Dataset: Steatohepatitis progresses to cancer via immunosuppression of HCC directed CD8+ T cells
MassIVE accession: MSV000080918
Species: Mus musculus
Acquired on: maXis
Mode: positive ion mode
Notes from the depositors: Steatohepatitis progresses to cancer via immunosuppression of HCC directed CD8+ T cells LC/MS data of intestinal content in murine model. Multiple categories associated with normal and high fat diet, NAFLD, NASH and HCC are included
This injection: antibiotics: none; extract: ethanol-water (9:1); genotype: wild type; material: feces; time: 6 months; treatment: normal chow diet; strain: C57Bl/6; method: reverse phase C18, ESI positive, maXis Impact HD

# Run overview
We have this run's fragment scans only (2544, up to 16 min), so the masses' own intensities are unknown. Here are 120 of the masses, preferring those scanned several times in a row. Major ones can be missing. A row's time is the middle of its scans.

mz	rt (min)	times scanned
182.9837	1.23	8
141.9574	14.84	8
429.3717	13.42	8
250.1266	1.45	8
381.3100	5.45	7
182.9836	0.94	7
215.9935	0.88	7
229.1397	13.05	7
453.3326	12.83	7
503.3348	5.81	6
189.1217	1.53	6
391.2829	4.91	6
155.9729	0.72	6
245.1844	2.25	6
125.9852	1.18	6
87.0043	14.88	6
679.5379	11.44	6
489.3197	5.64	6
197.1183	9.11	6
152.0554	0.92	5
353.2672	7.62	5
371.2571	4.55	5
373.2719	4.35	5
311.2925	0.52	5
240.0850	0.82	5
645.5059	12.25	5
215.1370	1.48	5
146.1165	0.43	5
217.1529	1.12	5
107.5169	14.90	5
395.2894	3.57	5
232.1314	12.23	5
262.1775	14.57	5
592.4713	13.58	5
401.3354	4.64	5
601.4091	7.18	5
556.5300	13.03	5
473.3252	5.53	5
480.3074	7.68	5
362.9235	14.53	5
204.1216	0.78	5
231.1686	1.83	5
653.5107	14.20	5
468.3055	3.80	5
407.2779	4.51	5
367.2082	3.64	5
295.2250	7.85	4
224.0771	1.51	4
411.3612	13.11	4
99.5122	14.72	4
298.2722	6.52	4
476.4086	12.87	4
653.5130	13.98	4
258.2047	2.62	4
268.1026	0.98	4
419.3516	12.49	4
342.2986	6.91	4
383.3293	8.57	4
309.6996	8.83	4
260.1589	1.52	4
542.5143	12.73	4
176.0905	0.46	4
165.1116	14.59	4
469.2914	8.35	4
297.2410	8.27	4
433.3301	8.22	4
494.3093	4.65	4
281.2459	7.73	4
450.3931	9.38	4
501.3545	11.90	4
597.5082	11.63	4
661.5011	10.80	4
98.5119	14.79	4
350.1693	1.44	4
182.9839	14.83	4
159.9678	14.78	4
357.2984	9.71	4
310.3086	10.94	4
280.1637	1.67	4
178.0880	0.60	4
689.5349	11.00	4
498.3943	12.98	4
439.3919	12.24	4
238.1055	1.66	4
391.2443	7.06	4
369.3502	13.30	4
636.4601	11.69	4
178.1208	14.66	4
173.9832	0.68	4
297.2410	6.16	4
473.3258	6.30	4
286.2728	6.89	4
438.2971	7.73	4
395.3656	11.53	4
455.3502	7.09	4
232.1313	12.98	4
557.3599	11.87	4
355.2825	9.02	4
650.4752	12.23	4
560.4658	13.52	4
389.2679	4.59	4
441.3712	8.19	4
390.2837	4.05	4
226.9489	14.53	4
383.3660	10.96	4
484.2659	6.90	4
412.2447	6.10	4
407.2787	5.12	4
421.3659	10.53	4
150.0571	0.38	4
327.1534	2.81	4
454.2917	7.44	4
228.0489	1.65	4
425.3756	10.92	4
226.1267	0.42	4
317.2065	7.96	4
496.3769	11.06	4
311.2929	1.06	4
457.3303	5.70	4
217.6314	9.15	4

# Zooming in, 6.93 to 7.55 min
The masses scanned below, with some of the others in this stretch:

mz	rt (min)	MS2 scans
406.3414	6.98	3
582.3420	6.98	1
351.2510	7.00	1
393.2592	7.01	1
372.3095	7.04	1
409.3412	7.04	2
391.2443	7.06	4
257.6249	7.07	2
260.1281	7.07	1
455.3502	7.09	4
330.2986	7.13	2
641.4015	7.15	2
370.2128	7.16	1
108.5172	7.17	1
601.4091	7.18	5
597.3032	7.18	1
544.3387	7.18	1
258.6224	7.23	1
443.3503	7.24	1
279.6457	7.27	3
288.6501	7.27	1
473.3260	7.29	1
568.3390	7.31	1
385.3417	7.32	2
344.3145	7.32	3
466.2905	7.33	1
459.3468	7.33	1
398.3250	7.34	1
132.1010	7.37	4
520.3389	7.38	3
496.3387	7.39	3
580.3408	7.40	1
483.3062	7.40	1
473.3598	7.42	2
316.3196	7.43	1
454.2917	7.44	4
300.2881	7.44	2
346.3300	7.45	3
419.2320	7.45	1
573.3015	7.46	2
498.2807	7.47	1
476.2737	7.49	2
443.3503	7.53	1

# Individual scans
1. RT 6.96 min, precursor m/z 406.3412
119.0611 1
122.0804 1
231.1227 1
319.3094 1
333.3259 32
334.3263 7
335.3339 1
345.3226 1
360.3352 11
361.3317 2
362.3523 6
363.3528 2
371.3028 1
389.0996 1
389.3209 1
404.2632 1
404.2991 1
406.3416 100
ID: C24H44N3O2+; most likely C24H43N3O2 as [M+H]+. No structure assigned. Likely class: Carboxylic acids and derivatives.
Assigned peaks: 406.3416 C24H44N3O2+ (precursor); 362.3523 C23H44N3+ (loss of CO2); 360.3352 C23H42N3+ (loss of CH2O2); 333.3259 C22H41N2+ (loss of C2H3NO2)

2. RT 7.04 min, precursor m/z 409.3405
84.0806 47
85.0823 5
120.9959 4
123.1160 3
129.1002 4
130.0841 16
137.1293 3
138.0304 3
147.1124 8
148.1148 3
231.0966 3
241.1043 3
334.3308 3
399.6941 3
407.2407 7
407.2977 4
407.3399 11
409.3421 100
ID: C24H45N2O3+; most likely C24H44N2O3 as [M+H]+. No structure assigned. Likely class: Carboxylic acids and derivatives.
Assigned peaks: 409.3421 C24H45N2O3+ (precursor); 147.1124 C6H15N2O2+; 129.1002 C6H13N2O+; 123.1160 C9H15+; 84.0806 C5H10N+

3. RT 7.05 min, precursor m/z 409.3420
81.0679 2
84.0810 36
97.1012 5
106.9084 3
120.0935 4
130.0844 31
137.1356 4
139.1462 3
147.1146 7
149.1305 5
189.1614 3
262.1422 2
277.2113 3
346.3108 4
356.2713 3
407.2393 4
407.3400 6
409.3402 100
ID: Likely the lipid FA 18:2 amide of lysine (C24H44N2O3, [M+H]+).
Assigned peaks: 409.3402 C24H45N2O3+ (precursor); 346.3108 C23H40NO+ (loss of CH5NO2); 189.1614 C14H21+; 149.1305 C11H17+; 139.1462 C10H19+; 130.0844 C6H12NO2+; 120.0935 C9H12+•; 97.1012 C7H13+; 84.0810 C5H10N+

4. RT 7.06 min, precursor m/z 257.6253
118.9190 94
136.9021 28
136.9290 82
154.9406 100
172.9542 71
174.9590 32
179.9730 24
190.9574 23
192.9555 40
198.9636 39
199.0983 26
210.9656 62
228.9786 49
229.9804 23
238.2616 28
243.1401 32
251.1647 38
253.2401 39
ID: Likely inorganic or metal-containing ion. A better scan would help confirm this.

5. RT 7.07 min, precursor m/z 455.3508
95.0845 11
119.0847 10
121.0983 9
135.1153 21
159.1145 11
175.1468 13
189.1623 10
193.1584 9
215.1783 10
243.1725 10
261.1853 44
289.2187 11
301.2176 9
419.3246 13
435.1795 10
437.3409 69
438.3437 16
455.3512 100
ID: C30H47O3+; most likely C30H46O3 as [M+H]+. No structure assigned. Likely class: Prenol lipids.
Assigned peaks: 455.3512 C30H47O3+ (precursor); 437.3409 C30H45O2+ (loss of H2O); 243.1725 C17H23O+; 215.1783 C16H23+; 193.1584 C13H21O+; 189.1623 C14H21+; 175.1468 C13H19+; 159.1145 C12H15+; 135.1153 C10H15+; 119.0847 C9H11+; 95.0845 C7H11+

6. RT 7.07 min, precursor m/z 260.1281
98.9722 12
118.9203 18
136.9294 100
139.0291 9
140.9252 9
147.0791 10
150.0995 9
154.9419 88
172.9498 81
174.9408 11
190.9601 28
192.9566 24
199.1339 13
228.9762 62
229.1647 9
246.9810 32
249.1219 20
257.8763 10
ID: Likely inorganic or metal-containing ion.

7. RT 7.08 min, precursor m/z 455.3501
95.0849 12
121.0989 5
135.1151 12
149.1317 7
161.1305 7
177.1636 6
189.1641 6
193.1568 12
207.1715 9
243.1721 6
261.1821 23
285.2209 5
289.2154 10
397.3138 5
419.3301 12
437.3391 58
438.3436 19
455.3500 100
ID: Ion formula C30H47O3+; adduct and structure open. Likely class: Prenol lipids.
Assigned peaks: 455.3500 C30H47O3+ (precursor); 437.3391 C30H45O2+ (loss of H2O); 419.3301 C30H43O+ (loss of 2 H2O); 289.2154 C19H29O2+; 285.2209 C20H29O+; 261.1821 C17H25O2+; 243.1721 C17H23O+; 207.1715 C14H23O+; 193.1568 C13H21O+; 177.1636 C13H21+; 161.1305 C12H17+; 149.1317 C11H17+; 135.1151 C10H15+; 95.0849 C7H11+

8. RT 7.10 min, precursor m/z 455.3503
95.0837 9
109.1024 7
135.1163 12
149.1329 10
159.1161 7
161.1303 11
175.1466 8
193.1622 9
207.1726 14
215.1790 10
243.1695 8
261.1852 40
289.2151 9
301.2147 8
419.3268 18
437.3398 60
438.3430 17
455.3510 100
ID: C30H47O3+; most likely C30H46O3 as [M+H]+. No structure assigned. Likely class: Prenol lipids.
Assigned peaks: 455.3510 C30H47O3+ (precursor); 437.3398 C30H45O2+ (loss of H2O); 419.3268 C30H43O+ (loss of 2 H2O); 301.2147 C20H29O2+; 289.2151 C19H29O2+; 215.1790 C16H23+; 207.1726 C14H23O+; 175.1466 C13H19+; 161.1303 C12H17+; 159.1161 C12H15+; 135.1163 C10H15+; 95.0837 C7H11+

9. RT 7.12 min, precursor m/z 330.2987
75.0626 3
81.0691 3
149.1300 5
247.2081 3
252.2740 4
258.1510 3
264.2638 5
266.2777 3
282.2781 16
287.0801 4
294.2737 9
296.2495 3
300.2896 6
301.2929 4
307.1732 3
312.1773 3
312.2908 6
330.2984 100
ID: Ion formula C19H40NO3+; adduct and structure open.

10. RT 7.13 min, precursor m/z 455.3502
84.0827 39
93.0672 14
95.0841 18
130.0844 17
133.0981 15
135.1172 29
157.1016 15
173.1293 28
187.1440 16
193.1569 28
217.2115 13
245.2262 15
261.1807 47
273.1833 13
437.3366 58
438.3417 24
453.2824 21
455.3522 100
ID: Losses from the precursor: H2O to 437.3366. Formula: undetermined. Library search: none.

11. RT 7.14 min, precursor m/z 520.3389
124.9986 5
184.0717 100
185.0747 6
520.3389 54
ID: Likely the lipid LPC 18:2 (C26H50NO7P, [M+H]+).
Assigned peaks: 520.3389 C26H51NO7P+ (precursor); 184.0717 C5H15NO4P+; 124.9986 C2H6O4P+

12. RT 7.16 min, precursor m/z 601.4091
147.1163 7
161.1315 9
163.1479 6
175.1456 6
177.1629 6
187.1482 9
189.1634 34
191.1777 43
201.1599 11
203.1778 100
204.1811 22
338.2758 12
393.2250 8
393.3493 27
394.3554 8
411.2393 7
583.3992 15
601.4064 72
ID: Ion formula C36H57O7+; adduct and structure open. Likely class: Prenol lipids.
Assigned peaks: 601.4064 C36H57O7+ (precursor); 583.3992 C36H55O6+ (loss of H2O); 393.3493 C29H45+; 393.2250 C22H33O6+; 203.1778 C15H23+; 191.1777 C14H23+; 189.1634 C14H21+; 187.1482 C14H19+; 177.1629 C13H21+; 175.1456 C13H19+; 163.1479 C12H19+; 161.1315 C12H17+; 147.1163 C11H15+
Structure candidates, most likely first: CC1(C)CCC2(C(=O)OC3OC(CO)C(O)C(O)C3O)CCC3(C)C(=CCC4C5(C)CCC(O)C(C)(C)C5CCC43C)C2C1 as [M+H-H2O]+: 0.26; Vitalboside A, CC1(C)CCC2(C(=O)O)CCC3(C)C(=CCC4C5(C)CCC(OC6OC(CO)C(O)C(O)C6O)C(C)(C)C5CCC43C)C2C1 as [M+H-H2O]+: 0.03; CC1(C)CCC2(C(=O)O)C(O)CC3(C)C(=CCC4C5(C)CCC(OC(=O)CC(C)(C)C(=O)O)C(C)(C)C5CCC43C)C2C1 as [M+H]+: 0.03; not listed: 0.68

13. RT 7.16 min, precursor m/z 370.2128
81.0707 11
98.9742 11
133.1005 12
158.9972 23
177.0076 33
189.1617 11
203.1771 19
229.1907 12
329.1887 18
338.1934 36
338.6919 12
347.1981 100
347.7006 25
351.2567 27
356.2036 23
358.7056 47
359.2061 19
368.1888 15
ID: Fragments with one fitting formula: 133.1005 C10H13+. Formula: undetermined. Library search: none.

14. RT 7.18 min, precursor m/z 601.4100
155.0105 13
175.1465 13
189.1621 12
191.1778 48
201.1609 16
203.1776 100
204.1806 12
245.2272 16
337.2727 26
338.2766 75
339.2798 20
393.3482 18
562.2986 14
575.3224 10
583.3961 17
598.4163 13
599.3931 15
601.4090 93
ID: Ion formula C36H57O7+; adduct and structure open. A better scan would help confirm this.
Assigned peaks: 601.4090 C36H57O7+ (precursor); 583.3961 C36H55O6+ (loss of H2O); 393.3482 C29H45+; 337.2727 C21H37O3+; 203.1776 C15H23+; 201.1609 C15H21+; 191.1778 C14H23+; 189.1621 C14H21+; 175.1465 C13H19+

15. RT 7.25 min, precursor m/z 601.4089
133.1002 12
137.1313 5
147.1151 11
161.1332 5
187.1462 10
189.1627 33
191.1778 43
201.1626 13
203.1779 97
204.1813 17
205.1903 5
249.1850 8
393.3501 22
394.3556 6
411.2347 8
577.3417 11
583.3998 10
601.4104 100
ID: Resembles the [M+H-H2O]+ spectrum of Oleanolic acid (CC1(C)CCC2(C(=O)O)CCC3(C)C(=CCC4C5(C)CCC(O)C(C)(C)C5CCC43C)C2C1, m/z 439.3571); the precursor differs by +C6H10O5. That gives C36H57O7+. Treat the relationship as a lead only.
Assigned peaks: 601.4104 C36H57O7+ (precursor); 411.2347 C22H35O7+; 393.3501 C29H45+; 249.1850 C16H25O2+; 203.1779 C15H23+; 201.1626 C15H21+; 191.1778 C14H23+; 189.1627 C14H21+; 187.1462 C14H19+; 147.1151 C11H15+; 137.1313 C10H17+; 133.1002 C10H13+

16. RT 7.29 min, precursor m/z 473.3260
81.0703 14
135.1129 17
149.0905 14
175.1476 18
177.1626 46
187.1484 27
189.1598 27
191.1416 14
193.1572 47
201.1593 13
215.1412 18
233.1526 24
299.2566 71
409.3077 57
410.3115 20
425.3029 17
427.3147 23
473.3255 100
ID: C29H45O5+; most likely C29H44O5 as [M+H]+. No structure assigned.
Assigned peaks: 473.3255 C29H45O5+ (precursor); 427.3147 C28H43O3+ (loss of CH2O2); 425.3029 C28H41O3+ (loss of CH4O2); 409.3077 C28H41O2+ (loss of CH2O2 + H2O); 299.2566 C18H35O3+; 233.1526 C15H21O2+; 215.1412 C15H19O+; 193.1572 C13H21O+; 191.1416 C13H19O+; 177.1626 C13H21+; 175.1476 C13H19+; 81.0703 C6H9+

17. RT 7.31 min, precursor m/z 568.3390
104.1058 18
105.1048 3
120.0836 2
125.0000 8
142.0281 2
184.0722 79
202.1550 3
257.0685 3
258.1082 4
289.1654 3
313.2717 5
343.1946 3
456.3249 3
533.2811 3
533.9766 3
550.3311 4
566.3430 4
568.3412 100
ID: Lipid: LPC 22:6 (C30H50NO7P, [M+H]+).
Assigned peaks: 568.3412 C30H51NO7P+ (precursor); 313.2717 C19H37O3+; 258.1082 C8H21NO6P+; 184.0722 C5H15NO4P+; 125.0000 C2H6O4P+; 104.1058 C5H14NO+

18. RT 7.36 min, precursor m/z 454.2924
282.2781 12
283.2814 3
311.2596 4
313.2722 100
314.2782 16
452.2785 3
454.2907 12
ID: Lipid: LPE 16:0 (C21H44NO7P, [M+H]+).
Assigned peaks: 454.2907 C21H45NO7P+ (precursor); 313.2722 C19H37O3+; 282.2781 C18H36NO+

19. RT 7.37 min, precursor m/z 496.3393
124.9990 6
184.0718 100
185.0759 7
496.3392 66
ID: Ion formula C24H51NO7P+; adduct and structure open. Likely class: Glycerophospholipids.
Assigned peaks: 496.3392 C24H51NO7P+ (precursor); 184.0718 C5H15NO4P+; 124.9990 C2H6O4P+

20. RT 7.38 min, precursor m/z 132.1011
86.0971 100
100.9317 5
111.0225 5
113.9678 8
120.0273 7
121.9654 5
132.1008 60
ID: C6H14NO2+; most likely C6H13NO2 as [M+H]+. No structure assigned. Likely class: Carboxylic acids and derivatives.
Assigned peaks: 132.1008 C6H14NO2+ (precursor); 86.0971 C5H12N+ (loss of CH2O2)
Structure candidates for C6H13NO2 [M+H]+, most likely first: Leucine, CC(C)CC(N)C(=O)O: 0.30; Isoleucine, CCC(C)C(N)C(=O)O: 0.07; not listed: 0.63

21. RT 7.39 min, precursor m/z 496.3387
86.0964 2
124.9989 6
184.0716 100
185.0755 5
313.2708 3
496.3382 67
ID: Ion formula C24H51NO7P+; adduct and structure open. Likely class: Glycerophospholipids.
Assigned peaks: 496.3382 C24H51NO7P+ (precursor); 184.0716 C5H15NO4P+; 124.9989 C2H6O4P+

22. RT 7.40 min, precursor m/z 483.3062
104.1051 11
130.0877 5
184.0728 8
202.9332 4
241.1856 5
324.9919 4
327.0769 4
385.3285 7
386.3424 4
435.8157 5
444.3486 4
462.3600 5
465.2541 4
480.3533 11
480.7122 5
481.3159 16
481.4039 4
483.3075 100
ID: Losses from the precursor: H3PO4 to 385.3285. Fragments with one fitting formula: 104.1051 C5H14NO+. Formula: undetermined. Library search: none.

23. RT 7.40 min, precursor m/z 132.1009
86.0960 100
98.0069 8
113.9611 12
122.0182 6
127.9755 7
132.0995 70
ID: C6H14NO2+; most likely C6H13NO2 as [M+H]+. No structure assigned. Likely class: Carboxylic acids and derivatives.
Assigned peaks: 132.0995 C6H14NO2+ (precursor); 86.0960 C5H12N+ (loss of CH2O2)
Structure candidates for C6H13NO2 [M+H]+, most likely first: Leucine, CC(C)CC(N)C(=O)O: 0.30; Isoleucine, CCC(C)C(N)C(=O)O: 0.06; not listed: 0.64

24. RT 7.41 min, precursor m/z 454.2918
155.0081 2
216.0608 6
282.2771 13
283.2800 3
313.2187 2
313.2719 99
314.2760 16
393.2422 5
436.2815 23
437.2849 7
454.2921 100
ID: LPE 16:0, C21H44NO7P, [M+H]+; lysophosphatidylethanolamine by its class-specific fragments.
Assigned peaks: 454.2921 C21H45NO7P+ (precursor); 436.2815 C21H43NO6P+ (loss of H2O); 313.2719 C19H37O3+; 282.2771 C18H36NO+; 216.0608 C5H15NO6P+

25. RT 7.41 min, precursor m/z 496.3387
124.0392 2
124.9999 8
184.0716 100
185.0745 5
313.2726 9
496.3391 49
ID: Ion formula C24H51NO7P+; adduct and structure open. Likely class: Glycerophospholipids.
Assigned peaks: 496.3391 C24H51NO7P+ (precursor); 313.2726 C19H37O3+; 184.0716 C5H15NO4P+; 124.9999 C2H6O4P+

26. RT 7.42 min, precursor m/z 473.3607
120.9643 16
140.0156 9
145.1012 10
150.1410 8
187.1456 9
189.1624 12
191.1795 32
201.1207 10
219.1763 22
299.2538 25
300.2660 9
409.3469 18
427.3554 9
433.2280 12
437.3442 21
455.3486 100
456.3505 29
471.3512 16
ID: Ion formula C30H49O4+; adduct and structure open.
Assigned peaks: 455.3486 C30H47O3+ (loss of H2O); 427.3554 C29H47O2+ (loss of CH2O2); 299.2538 C18H35O3+; 191.1795 C14H23+; 189.1624 C14H21+; 187.1456 C14H19+; 145.1012 C11H13+
Structure candidates for C30H48O4 [M+H]+, most likely first: Echinocystic acid, CC1(C)CCC2(C(=O)O)C(O)CC3(C)C(=CCC4C5(C)CCC(O)C(C)(C)C5CCC43C)C2C1: 0.10; Triptotriterpenic acid A, CC1(C(=O)O)CC(O)C2(C)CCC3(C)C(=CCC4C5(C)CCC(O)C(C)(C)C5CCC43C)C2C1: 0.06; Pomolic acid, CC1CCC2(C(=O)O)CCC3(C)C(=CCC4C5(C)CCC(O)C(C)(C)C5CCC43C)C2C1(C)O: 0.03; not listed: 0.81

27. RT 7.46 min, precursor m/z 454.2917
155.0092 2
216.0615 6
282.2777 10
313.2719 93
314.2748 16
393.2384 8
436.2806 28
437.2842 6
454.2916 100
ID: Fragments are those of a lysophosphatidylethanolamine. Mass fits LPE 16:0, C21H44NO7P, as [M+H]+. Branching and the place of the chain on the backbone are not determined.
Assigned peaks: 454.2916 C21H45NO7P+ (precursor); 436.2806 C21H43NO6P+ (loss of H2O); 393.2384 C19H38O6P+ (loss of C2H7NO); 313.2719 C19H37O3+; 282.2777 C18H36NO+; 216.0615 C5H15NO6P+

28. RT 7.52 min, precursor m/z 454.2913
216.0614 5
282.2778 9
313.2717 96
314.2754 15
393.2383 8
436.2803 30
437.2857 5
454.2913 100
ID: [M+H]+ of LPE 16:0, C21H44NO7P (rule-based lipid annotation).
Assigned peaks: 454.2913 C21H45NO7P+ (precursor); 436.2803 C21H43NO6P+ (loss of H2O); 393.2383 C19H38O6P+ (loss of C2H7NO); 313.2717 C19H37O3+; 282.2778 C18H36NO+; 216.0614 C5H15NO6P+

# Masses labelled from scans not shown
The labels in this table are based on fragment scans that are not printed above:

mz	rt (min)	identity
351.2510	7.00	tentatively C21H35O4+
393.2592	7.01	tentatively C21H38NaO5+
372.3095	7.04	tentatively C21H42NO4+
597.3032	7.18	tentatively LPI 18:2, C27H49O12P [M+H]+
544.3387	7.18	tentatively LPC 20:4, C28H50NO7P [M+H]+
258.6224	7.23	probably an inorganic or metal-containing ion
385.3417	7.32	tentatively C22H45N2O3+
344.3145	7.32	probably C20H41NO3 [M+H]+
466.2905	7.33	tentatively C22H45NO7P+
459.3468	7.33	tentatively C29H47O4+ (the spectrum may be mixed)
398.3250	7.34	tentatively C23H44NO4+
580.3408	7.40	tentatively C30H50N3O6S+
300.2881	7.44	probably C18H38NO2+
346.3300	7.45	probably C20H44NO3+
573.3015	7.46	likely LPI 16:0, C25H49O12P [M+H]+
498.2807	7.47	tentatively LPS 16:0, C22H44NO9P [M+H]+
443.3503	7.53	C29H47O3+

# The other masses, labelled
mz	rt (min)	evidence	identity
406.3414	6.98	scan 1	probably C24H43N3O2 [M+H]+
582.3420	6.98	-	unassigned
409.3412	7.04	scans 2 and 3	likely FA 18:2 amide of lysine, C24H44N2O3 [M+H]+
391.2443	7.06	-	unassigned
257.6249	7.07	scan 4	probably an inorganic or metal-containing ion
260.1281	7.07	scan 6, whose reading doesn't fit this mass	unassigned
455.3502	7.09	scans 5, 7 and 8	probably C30H46O3 [M+H]+
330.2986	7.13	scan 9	probably C19H40NO3+
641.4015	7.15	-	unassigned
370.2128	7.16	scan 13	unassigned
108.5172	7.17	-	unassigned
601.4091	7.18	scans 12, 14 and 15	C36H57O7+
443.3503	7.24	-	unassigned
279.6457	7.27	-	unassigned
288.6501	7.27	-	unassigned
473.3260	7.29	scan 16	probably C29H44O5 [M+H]+
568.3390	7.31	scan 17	LPC 22:6, C30H50NO7P [M+H]+
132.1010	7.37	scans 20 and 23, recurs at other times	probably C6H13NO2 [M+H]+ (perhaps background, or a peak's tail)
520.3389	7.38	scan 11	likely LPC 18:2, C26H50NO7P [M+H]+
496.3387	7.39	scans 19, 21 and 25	C24H51NO7P+
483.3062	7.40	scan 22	unassigned
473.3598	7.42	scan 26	C30H49O4+
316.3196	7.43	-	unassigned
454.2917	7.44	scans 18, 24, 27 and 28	LPE 16:0, C21H44NO7P [M+H]+
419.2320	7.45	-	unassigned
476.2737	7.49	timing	probably [M+Na]+ of the molecule that gives 454.2917 (LPE 16:0)

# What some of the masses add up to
- At 7.44 min, 2 masses probably come from one molecule, LPE 16:0 (C21H44NO7P): 454.2917 [M+H]+ and 476.2737 [M+Na]+.